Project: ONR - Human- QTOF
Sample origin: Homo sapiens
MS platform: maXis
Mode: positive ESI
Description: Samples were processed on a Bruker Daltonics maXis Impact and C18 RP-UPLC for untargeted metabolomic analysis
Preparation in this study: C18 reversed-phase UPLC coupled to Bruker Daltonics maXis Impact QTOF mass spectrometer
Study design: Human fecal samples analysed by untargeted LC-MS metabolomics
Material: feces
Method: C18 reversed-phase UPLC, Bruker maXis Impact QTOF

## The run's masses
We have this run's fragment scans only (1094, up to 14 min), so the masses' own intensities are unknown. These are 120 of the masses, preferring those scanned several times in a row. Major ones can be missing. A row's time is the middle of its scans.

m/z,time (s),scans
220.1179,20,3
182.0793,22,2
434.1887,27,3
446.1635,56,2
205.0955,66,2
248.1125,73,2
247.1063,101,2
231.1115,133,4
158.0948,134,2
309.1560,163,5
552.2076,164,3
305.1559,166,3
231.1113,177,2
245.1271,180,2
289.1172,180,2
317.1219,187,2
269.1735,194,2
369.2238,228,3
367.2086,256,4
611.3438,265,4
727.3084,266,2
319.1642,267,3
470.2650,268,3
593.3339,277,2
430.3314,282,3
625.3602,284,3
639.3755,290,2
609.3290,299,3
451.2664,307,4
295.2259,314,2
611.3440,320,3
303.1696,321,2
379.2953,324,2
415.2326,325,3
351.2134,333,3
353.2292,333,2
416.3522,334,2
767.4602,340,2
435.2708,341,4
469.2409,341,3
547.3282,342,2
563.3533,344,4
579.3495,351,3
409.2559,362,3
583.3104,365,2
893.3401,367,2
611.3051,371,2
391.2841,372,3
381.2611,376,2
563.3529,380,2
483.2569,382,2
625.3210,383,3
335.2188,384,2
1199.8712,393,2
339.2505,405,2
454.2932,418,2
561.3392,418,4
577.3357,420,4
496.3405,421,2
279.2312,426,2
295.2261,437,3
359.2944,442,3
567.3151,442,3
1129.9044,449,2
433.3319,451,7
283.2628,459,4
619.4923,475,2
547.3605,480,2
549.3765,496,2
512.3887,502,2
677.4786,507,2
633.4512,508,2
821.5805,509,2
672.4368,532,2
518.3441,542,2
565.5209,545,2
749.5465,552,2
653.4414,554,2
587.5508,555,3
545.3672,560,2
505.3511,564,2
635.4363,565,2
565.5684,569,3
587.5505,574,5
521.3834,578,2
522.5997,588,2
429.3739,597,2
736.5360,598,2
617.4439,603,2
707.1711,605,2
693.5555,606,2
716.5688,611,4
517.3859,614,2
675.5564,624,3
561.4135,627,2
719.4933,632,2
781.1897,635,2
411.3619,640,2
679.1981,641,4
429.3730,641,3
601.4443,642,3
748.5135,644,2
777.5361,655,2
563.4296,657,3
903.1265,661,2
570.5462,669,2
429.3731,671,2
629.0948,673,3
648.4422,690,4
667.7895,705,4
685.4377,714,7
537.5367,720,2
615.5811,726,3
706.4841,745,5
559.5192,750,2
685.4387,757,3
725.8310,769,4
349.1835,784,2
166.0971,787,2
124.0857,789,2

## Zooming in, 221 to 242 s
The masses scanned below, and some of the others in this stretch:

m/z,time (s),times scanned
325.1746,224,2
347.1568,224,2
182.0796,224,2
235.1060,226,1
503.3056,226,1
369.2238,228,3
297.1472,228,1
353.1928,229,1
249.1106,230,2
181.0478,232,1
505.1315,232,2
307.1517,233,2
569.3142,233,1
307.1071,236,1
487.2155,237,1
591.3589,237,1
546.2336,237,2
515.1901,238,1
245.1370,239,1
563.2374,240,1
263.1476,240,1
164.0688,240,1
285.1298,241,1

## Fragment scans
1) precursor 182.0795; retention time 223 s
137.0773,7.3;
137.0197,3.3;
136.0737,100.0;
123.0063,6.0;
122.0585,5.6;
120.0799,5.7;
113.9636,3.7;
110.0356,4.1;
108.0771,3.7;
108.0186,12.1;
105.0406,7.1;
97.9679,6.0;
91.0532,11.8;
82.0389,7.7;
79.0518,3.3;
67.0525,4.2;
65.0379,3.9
Ion C9H12NO3+, likely [M+H]+ of C9H11NO3; structure open.
Chance of each structure for C9H11NO3 [M+H]+: 3-Hydroxyphenylalanine, NC(Cc1cccc(O)c1)C(=O)O, p=24%; none of these, p=76%
Fragment ions: m/z 67.0525 C5H7+ loss of C4H5NO3; m/z 91.0532 C7H7+ loss of C2H5NO3; m/z 120.0799 C8H10N+ loss of CH2O3; m/z 122.0585 C7H8NO+ loss of C2H4O2; m/z 136.0737 C8H10NO+ loss of CH2O2

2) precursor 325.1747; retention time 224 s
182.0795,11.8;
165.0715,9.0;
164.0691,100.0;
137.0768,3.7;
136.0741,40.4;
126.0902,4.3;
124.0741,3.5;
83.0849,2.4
Best ion formula, uncertain: C16H25N2O5+. The call may need more than this one scan.
Fragment ions: m/z 126.0902 C7H12NO+ loss of C9H13NO4; m/z 136.0741 C8H10NO+ loss of C8H15NO4; m/z 164.0691 C9H10NO2+ loss of C7H15NO3; m/z 182.0795 C9H12NO3+ loss of C7H13NO2

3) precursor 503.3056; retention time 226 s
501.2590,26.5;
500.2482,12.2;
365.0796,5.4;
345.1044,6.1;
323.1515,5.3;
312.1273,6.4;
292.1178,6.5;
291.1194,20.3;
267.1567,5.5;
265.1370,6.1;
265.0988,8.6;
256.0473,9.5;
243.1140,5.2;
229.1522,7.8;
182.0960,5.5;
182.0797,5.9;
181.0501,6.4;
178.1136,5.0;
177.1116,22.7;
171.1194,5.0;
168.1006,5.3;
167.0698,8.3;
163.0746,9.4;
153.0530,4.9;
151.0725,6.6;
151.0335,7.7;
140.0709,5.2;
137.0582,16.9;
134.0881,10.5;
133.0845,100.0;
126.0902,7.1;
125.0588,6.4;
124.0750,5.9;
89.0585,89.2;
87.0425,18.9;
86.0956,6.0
Likely undecaethylene glycol, OCCOCCOCCOCCOCCOCCOCCOCCOCCOCCOCCO (C22H46O12, [M+H]+). Class: Organooxygen compounds.
Chance of each structure for C22H46O12 [M+H]+: undecaethylene glycol, OCCOCCOCCOCCOCCOCCOCCOCCOCCOCCOCCO, p=85%; none of these, p=15%
Fragment ions: m/z 87.0425 C4H7O2+; m/z 89.0585 C4H9O2+ from *CCOCCO; m/z 125.0588 C7H9O2+; m/z 133.0845 C6H13O3+ from *CCOCCOCCO; m/z 137.0582 C8H9O2+; m/z 151.0725 C9H11O2+; m/z 153.0530 C8H9O3+; m/z 163.0746 C10H11O2+; m/z 167.0698 C9H11O3+; m/z 177.1116 C8H17O4+ from *CCOCCOCCOCCO; m/z 243.1140 C19H15+; m/z 267.1567 C15H23O4+

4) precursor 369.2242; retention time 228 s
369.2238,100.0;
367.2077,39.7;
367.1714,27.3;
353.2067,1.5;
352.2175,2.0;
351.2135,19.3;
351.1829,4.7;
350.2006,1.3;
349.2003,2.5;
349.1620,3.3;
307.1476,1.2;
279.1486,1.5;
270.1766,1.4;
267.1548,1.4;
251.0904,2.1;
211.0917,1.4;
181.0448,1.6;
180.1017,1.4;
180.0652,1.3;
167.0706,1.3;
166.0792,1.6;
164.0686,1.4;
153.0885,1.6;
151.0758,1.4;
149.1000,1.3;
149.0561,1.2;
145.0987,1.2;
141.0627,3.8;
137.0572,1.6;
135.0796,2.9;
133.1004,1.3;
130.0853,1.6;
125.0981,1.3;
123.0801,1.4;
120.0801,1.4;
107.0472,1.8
Ion C18H34NaO6+, likely [M+Na]+ of C18H34O6; structure open.

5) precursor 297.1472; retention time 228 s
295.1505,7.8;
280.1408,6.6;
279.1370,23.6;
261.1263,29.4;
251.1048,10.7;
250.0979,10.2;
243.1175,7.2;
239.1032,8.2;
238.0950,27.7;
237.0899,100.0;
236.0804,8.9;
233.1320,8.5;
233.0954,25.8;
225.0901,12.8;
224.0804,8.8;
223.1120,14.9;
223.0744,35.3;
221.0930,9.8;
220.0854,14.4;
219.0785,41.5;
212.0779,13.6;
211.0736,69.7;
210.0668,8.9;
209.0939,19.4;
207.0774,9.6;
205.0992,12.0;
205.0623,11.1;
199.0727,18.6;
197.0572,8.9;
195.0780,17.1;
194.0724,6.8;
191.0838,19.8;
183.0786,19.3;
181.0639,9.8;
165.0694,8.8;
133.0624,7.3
Composition C19H21O3+; not identified further.
Fragment ions: m/z 133.0624 C9H9O+ loss of C10H12O2; m/z 165.0694 C13H9+ loss of C6H12O3; m/z 181.0639 C13H9O+ loss of C6H12O2; m/z 183.0786 C13H11O+ loss of C6H10O2; m/z 191.0838 C15H11+ loss of C4H10O3; m/z 195.0780 C14H11O+ loss of C5H10O2; m/z 197.0572 C13H9O2+ loss of C6H12O; m/z 199.0727 C13H11O2+ loss of C6H10O; m/z 205.0992 C16H13+ loss of C3H8O3; m/z 207.0774 C15H11O+ loss of C4H10O2; m/z 209.0939 C15H13O+ loss of C4H8O2; m/z 211.0736 C14H11O2+ loss of C5H10O; m/z 219.0785 C16H11O+; m/z 221.0930 C16H13O+ loss of C3H8O2; m/z 223.0744 C15H11O2+ loss of C4H10O; m/z 225.0901 C15H13O2+ loss of C4H8O; m/z 233.0954 C17H13O+; m/z 233.1320 C18H17+ loss of CH2O2 + H2O; m/z 237.0899 C16H13O2+ loss of C3H8O; m/z 239.1032 C16H15O2+ loss of C3H6O; m/z 251.1048 C17H15O2+ loss of C2H6O; m/z 261.1263 C19H17O+ loss of 2 H2O; m/z 279.1370 C19H19O2+ loss of H2O

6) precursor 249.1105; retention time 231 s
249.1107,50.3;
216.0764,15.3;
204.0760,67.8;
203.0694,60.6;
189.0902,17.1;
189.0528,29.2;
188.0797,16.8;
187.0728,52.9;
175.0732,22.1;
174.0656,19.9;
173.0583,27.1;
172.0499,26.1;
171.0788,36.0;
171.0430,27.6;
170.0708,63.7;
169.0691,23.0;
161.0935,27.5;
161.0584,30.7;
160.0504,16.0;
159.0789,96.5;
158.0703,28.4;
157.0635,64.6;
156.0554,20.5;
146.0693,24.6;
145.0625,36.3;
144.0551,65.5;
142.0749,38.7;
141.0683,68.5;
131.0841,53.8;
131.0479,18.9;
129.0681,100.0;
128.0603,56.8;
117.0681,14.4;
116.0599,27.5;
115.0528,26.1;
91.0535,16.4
Composition C14H17O4+; not identified further.
Fragment ions: m/z 91.0535 C7H7+ loss of C7H10O4; m/z 115.0528 C9H7+ loss of C5H10O4; m/z 117.0681 C9H9+ loss of C5H8O4; m/z 129.0681 C10H9+ loss of C4H8O4; m/z 131.0479 C9H7O+ loss of C5H10O3; m/z 131.0841 C10H11+ loss of C4H6O4; m/z 141.0683 C11H9+ loss of C3H8O4; m/z 145.0625 C10H9O+ loss of C4H8O3; m/z 157.0635 C11H9O+ loss of C3H8O3; m/z 159.0789 C11H11O+ loss of C3H6O3; m/z 161.0584 C10H9O2+ loss of C4H8O2; m/z 161.0935 C11H13O+ loss of C3H4O3; m/z 171.0430 C11H7O2+; m/z 171.0788 C12H11O+ loss of C2H6O3; m/z 173.0583 C11H9O2+ loss of C3H8O2; m/z 175.0732 C11H11O2+ loss of C3H6O2; m/z 187.0728 C12H11O2+ loss of C2H6O2; m/z 189.0528 C11H9O3+ loss of C3H8O; m/z 189.0902 C12H13O2+ loss of C2H4O2; m/z 203.0694 C12H11O3+ loss of C2H6O; m/z 249.1107 precursor

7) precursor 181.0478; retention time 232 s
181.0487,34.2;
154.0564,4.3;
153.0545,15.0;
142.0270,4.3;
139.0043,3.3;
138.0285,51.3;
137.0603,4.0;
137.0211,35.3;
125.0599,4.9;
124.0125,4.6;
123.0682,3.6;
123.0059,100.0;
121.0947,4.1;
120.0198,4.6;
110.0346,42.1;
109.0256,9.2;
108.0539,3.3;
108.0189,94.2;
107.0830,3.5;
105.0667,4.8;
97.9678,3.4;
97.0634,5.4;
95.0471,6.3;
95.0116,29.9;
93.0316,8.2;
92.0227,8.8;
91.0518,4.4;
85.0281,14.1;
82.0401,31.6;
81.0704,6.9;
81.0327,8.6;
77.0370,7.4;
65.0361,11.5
Composition C9H9O4+; not identified further.
Fragment ions: m/z 77.0370 C6H5+ loss of C3H4O4; m/z 81.0327 C5H5O+ loss of C4H4O3; m/z 81.0704 C6H9+ loss of C3O4; m/z 85.0281 C4H5O2+ loss of C5H4O2; m/z 91.0518 C7H7+ loss of C2H2O4; m/z 93.0316 C6H5O+ loss of C3H4O3; m/z 95.0116 C5H3O2+ loss of C4H6O2; m/z 95.0471 C6H7O+ loss of C3H2O3; m/z 97.0634 C6H9O+ loss of C3O3; m/z 125.0599 C7H9O2+ loss of C2O2; m/z 137.0211 C7H5O3+ loss of C2H4O; m/z 153.0545 C8H9O3+ loss of CO; m/z 181.0487 precursor

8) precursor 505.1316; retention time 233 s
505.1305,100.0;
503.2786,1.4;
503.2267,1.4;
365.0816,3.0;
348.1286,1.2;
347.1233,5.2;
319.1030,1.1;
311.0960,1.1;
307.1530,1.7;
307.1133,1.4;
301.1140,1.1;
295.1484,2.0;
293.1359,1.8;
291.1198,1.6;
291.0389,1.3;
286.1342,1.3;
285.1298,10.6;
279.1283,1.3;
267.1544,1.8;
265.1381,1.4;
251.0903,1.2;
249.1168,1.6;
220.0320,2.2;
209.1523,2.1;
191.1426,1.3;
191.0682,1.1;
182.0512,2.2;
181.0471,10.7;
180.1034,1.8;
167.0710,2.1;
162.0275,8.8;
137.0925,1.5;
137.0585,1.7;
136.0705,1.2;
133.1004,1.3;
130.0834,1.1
Best ion formula, uncertain: C22H26NaO12+.
Chance of each structure for C22H26O12 [M+Na]+: 4-Hydroxy-2-methoxyphenol 1-O-(6-O-syringoyl)glucoside, COc1cc(O)ccc1OC1OC(COC(=O)c2cc(OC)c(O)c(OC)c2)C(O)C(O)C1O, p=23%; COc1ccc(O)c(OC)c1C(=O)OCc1cccc(O)c1OC1OC(CO)C(O)C(O)C1O, p=13%; COc1cc(OC2OC(COC(=O)c3cc(OC)c(O)c(OC)c3)C(O)C(O)C2O)ccc1O, p=13%; none of these, p=51%
Fragment ions: m/z 133.1004 C10H13+; m/z 137.0585 C8H9O2+; m/z 137.0925 C7H14NaO+; m/z 191.0682 C11H11O3+; m/z 191.1426 C13H19O+; m/z 209.1523 C13H21O2+; m/z 251.0903 C13H15O5+; m/z 307.1530 C17H23O5+ loss of C5H3NaO7; m/z 311.0960 C11H19O10+ loss of C11H7NaO2; m/z 347.1233 C20H20NaO4+ loss of C2H6O8; m/z 505.1305 precursor

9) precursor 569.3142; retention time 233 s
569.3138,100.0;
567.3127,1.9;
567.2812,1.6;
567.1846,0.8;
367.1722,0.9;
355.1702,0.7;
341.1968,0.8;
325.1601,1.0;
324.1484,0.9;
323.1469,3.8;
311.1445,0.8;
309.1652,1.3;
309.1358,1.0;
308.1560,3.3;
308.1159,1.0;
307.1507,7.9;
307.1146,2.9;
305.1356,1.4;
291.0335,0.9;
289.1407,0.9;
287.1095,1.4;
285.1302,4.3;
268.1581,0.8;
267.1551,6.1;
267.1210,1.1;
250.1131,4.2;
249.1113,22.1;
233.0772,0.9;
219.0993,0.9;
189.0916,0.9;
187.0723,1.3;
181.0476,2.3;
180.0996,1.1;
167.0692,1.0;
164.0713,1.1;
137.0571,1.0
Likely dodecaethylene glycol, OCCOCCOCCOCCOCCOCCOCCOCCOCCOCCOCCOCCO (C24H50O13, [M+Na]+). Class: Organooxygen compounds. Another ion of the same compound would help confirm this.
Fragment ions: m/z 167.0692 C9H11O3+; m/z 181.0476 C9H9O4+; m/z 249.1113 C14H17O4+; m/z 267.1210 C14H19O5+; m/z 569.3138 precursor

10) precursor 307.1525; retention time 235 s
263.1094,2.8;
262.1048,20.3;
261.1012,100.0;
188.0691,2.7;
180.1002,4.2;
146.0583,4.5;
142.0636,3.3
Best ion formula, uncertain: C15H24NaO5+. This scan alone may not settle the call. Some main peaks are unassigned, so the spectrum may be mixed.

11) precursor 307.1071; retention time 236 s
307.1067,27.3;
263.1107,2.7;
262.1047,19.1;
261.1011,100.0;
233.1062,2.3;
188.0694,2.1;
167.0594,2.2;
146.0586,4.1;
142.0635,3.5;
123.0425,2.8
Ion C18H15N2O3+, likely [M+H]+ of C18H14N2O3; structure open.
Fragment ions: m/z 146.0586 C9H8NO+ loss of C9H7NO2; m/z 261.1011 C17H13N2O+ loss of CH2O2; m/z 307.1067 precursor

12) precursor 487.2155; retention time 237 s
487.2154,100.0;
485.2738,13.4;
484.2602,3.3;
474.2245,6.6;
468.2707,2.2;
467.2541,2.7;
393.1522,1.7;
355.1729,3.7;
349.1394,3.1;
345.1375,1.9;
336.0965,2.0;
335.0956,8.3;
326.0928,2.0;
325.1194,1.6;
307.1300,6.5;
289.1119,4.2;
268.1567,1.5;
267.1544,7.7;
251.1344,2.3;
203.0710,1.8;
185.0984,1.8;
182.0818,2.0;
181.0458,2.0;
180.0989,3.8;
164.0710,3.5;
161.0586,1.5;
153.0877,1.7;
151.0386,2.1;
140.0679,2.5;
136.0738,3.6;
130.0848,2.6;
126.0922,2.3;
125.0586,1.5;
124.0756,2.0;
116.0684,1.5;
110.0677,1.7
Mass differences fit C5H8O4 to 355.1729. Small ions: 124.0756 C7H10NO+, 116.0684 C5H10NO2+. No formula scored well. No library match.

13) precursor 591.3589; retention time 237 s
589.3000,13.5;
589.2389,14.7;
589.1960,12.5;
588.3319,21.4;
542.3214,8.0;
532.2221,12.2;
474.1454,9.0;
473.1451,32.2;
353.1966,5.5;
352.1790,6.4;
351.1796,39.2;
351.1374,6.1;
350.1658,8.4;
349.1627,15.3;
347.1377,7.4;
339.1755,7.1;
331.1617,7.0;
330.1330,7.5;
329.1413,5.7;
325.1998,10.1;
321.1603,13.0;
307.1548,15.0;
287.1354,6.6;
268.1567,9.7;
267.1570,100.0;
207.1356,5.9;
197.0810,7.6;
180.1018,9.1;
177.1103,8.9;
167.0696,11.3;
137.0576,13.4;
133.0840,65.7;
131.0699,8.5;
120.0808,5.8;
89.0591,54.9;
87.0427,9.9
Likely HO-PEG13-OH, OCCOCCOCCOCCOCCOCCOCCOCCOCCOCCOCCOCCOCCO (C26H54O14, [M+H]+).
Chance of each structure for C26H54O14 [M+H]+: HO-PEG13-OH, OCCOCCOCCOCCOCCOCCOCCOCCOCCOCCOCCOCCOCCO, p=85%; none of these, p=15%
Fragment ions: m/z 87.0427 C4H7O2+; m/z 89.0591 C4H9O2+ from *CCOCCO; m/z 131.0699 C6H11O3+; m/z 133.0840 C6H13O3+ from *CCOCCOCCO; m/z 137.0576 C8H9O2+; m/z 167.0696 C9H11O3+; m/z 177.1103 C8H17O4+ from *CCOCCOCCOCCO; m/z 207.1356 C13H19O2+; m/z 267.1570 C15H23O4+; m/z 325.1998 C18H29O5+; m/z 329.1413 C12H25O10+

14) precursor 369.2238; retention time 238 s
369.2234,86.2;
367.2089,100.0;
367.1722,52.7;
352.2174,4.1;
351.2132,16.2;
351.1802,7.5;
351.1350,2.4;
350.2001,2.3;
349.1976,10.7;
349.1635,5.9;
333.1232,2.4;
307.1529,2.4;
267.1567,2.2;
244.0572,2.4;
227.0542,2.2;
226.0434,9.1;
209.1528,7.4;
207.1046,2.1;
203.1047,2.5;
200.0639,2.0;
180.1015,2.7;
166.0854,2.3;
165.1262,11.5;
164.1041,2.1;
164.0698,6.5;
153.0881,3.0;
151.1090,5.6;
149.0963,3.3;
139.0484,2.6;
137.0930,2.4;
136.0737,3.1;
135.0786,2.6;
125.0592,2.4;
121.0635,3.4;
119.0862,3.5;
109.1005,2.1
Ion C18H34NaO6+, likely [M+Na]+ of C18H34O6; structure open.

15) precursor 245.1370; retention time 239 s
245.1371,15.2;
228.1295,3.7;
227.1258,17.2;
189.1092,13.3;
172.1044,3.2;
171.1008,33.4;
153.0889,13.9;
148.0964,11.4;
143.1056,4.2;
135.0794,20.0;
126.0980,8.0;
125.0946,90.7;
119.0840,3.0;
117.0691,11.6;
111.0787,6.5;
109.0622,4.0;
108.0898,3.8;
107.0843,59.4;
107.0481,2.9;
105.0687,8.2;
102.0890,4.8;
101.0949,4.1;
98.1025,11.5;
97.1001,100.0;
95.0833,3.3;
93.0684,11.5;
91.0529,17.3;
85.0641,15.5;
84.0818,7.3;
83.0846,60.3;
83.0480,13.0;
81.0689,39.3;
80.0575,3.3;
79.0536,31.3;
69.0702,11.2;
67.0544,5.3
Composition C12H21O5+; not identified further.
Fragment ions: m/z 67.0544 C5H7+ loss of C7H14O5; m/z 69.0702 C5H9+ loss of C7H12O5; m/z 79.0536 C6H7+ loss of C6H14O5; m/z 81.0689 C6H9+ loss of C6H12O5; m/z 83.0480 C5H7O+ loss of C7H14O4; m/z 83.0846 C6H11+ loss of C6H10O5; m/z 85.0641 C5H9O+ loss of C7H12O4; m/z 91.0529 C7H7+; m/z 93.0684 C7H9+ loss of C5H12O5; m/z 97.1001 C7H13+ loss of C5H8O5; m/z 101.0949 C6H13O+ loss of C6H8O4; m/z 105.0687 C8H9+; m/z 107.0843 C8H11+ loss of C4H10O5; m/z 111.0787 C7H11O+ loss of C5H10O4; m/z 117.0691 C9H9+; m/z 125.0946 C8H13O+ loss of C4H8O4; m/z 135.0794 C9H11O+; m/z 143.1056 C8H15O2+ loss of C4H6O3; m/z 153.0889 C9H13O2+ loss of C3H8O3; m/z 171.1008 C9H15O3+ loss of C3H6O2; m/z 189.1092 C9H17O4+ loss of C3H4O; m/z 227.1258 C12H19O4+ loss of H2O; m/z 245.1371 precursor

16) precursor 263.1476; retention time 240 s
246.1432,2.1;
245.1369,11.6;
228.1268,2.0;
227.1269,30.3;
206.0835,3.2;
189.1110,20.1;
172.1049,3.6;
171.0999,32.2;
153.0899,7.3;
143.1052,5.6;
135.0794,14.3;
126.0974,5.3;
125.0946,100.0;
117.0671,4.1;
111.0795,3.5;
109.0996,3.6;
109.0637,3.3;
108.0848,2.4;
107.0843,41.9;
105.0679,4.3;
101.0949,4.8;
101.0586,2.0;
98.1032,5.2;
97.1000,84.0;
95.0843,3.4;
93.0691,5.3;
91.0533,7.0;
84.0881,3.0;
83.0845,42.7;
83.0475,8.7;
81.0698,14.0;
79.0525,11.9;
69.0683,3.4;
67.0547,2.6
C12H22O6, [M+H]+: MG 9:1;O2 or an isomer (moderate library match). Only the carbons, unsaturation and extra oxygens of the chain are known.
Fragment ions: m/z 67.0547 C5H7+ loss of C7H16O6; m/z 69.0683 C5H9+ loss of C7H14O6; m/z 79.0525 C6H7+; m/z 81.0698 C6H9+ loss of C6H14O6; m/z 83.0475 C5H7O+ loss of C7H16O5; m/z 83.0845 C6H11+ loss of C6H12O6; m/z 91.0533 C7H7+; m/z 93.0691 C7H9+; m/z 95.0843 C7H11+ loss of C5H12O6; m/z 97.1000 C7H13+ loss of C5H10O6; m/z 107.0843 C8H11+; m/z 109.0996 C8H13+ loss of C4H10O6; m/z 111.0795 C7H11O+ loss of C5H12O5; m/z 125.0946 C8H13O+ loss of C4H10O5; m/z 135.0794 C9H11O+; m/z 143.1052 C8H15O2+ loss of C4H8O4; m/z 153.0899 C9H13O2+; m/z 171.0999 C9H15O3+ loss of C3H8O3; m/z 189.1110 C9H17O4+ loss of C3H6O2; m/z 227.1269 C12H19O4+ loss of 2 H2O; m/z 245.1369 C12H21O5+ loss of H2O

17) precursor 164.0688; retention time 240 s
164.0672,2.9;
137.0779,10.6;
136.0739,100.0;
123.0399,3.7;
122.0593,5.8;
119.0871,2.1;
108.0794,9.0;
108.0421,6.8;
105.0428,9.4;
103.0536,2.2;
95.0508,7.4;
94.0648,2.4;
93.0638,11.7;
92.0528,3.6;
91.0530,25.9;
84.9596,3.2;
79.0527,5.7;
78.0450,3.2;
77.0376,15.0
Best ion formula, uncertain: C9H10NO2+. This scan alone may not settle the call.
Fragment ions: m/z 77.0376 C6H5+ loss of C3H5NO2; m/z 79.0527 C6H7+ loss of C3H3NO2; m/z 91.0530 C7H7+ loss of C2H3NO2; m/z 108.0421 C6H6NO+ loss of C3H4O; m/z 108.0794 C7H10N+ loss of C2O2; m/z 122.0593 C7H8NO+ loss of C2H2O; m/z 136.0739 C8H10NO+ loss of CO; m/z 164.0672 precursor

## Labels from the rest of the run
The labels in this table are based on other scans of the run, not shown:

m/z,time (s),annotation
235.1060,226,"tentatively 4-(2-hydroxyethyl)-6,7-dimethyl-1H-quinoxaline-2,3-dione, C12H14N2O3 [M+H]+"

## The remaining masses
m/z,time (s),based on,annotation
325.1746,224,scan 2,tentatively C16H25N2O5+
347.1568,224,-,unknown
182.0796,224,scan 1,probably C9H11NO3 [M+H]+
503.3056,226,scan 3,"likely undecaethylene glycol, C22H46O12 [M+H]+, usually a lab contaminant"
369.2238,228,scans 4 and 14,probably C18H34O6 [M+Na]+
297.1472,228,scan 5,C19H21O3+
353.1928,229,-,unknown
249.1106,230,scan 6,C14H17O4+
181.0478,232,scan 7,C9H9O4+
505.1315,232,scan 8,tentatively C22H26NaO12+
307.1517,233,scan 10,tentatively C15H24NaO5+ (the spectrum may be mixed)
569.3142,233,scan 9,"likely dodecaethylene glycol, C24H50O13 [M+Na]+, usually a lab contaminant"
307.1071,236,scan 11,probably C18H14N2O3 [M+H]+
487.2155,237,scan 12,unknown
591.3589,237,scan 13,"likely HO-PEG13-OH, C26H54O14 [M+H]+, usually a lab contaminant"
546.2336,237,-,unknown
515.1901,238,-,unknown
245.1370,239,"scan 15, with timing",probably [M+H-H2O]+ of the molecule that gives 263.1476 (tentatively MG 9:1;O2 or an isomer)
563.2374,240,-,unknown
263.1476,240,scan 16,"tentatively MG 9:1;O2 or an isomer, C12H22O6 [M+H]+"
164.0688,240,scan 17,tentatively C9H10NO2+
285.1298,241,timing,probably [M+Na]+ of the molecule that gives 263.1476 (tentatively MG 9:1;O2 or an isomer)

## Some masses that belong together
- At 240 s, 3 masses probably come from one molecule, tentatively MG 9:1;O2 or an isomer (C12H22O6): 263.1476 [M+H]+, 285.1298 [M+Na]+ and 245.1370 [M+H-H2O]+.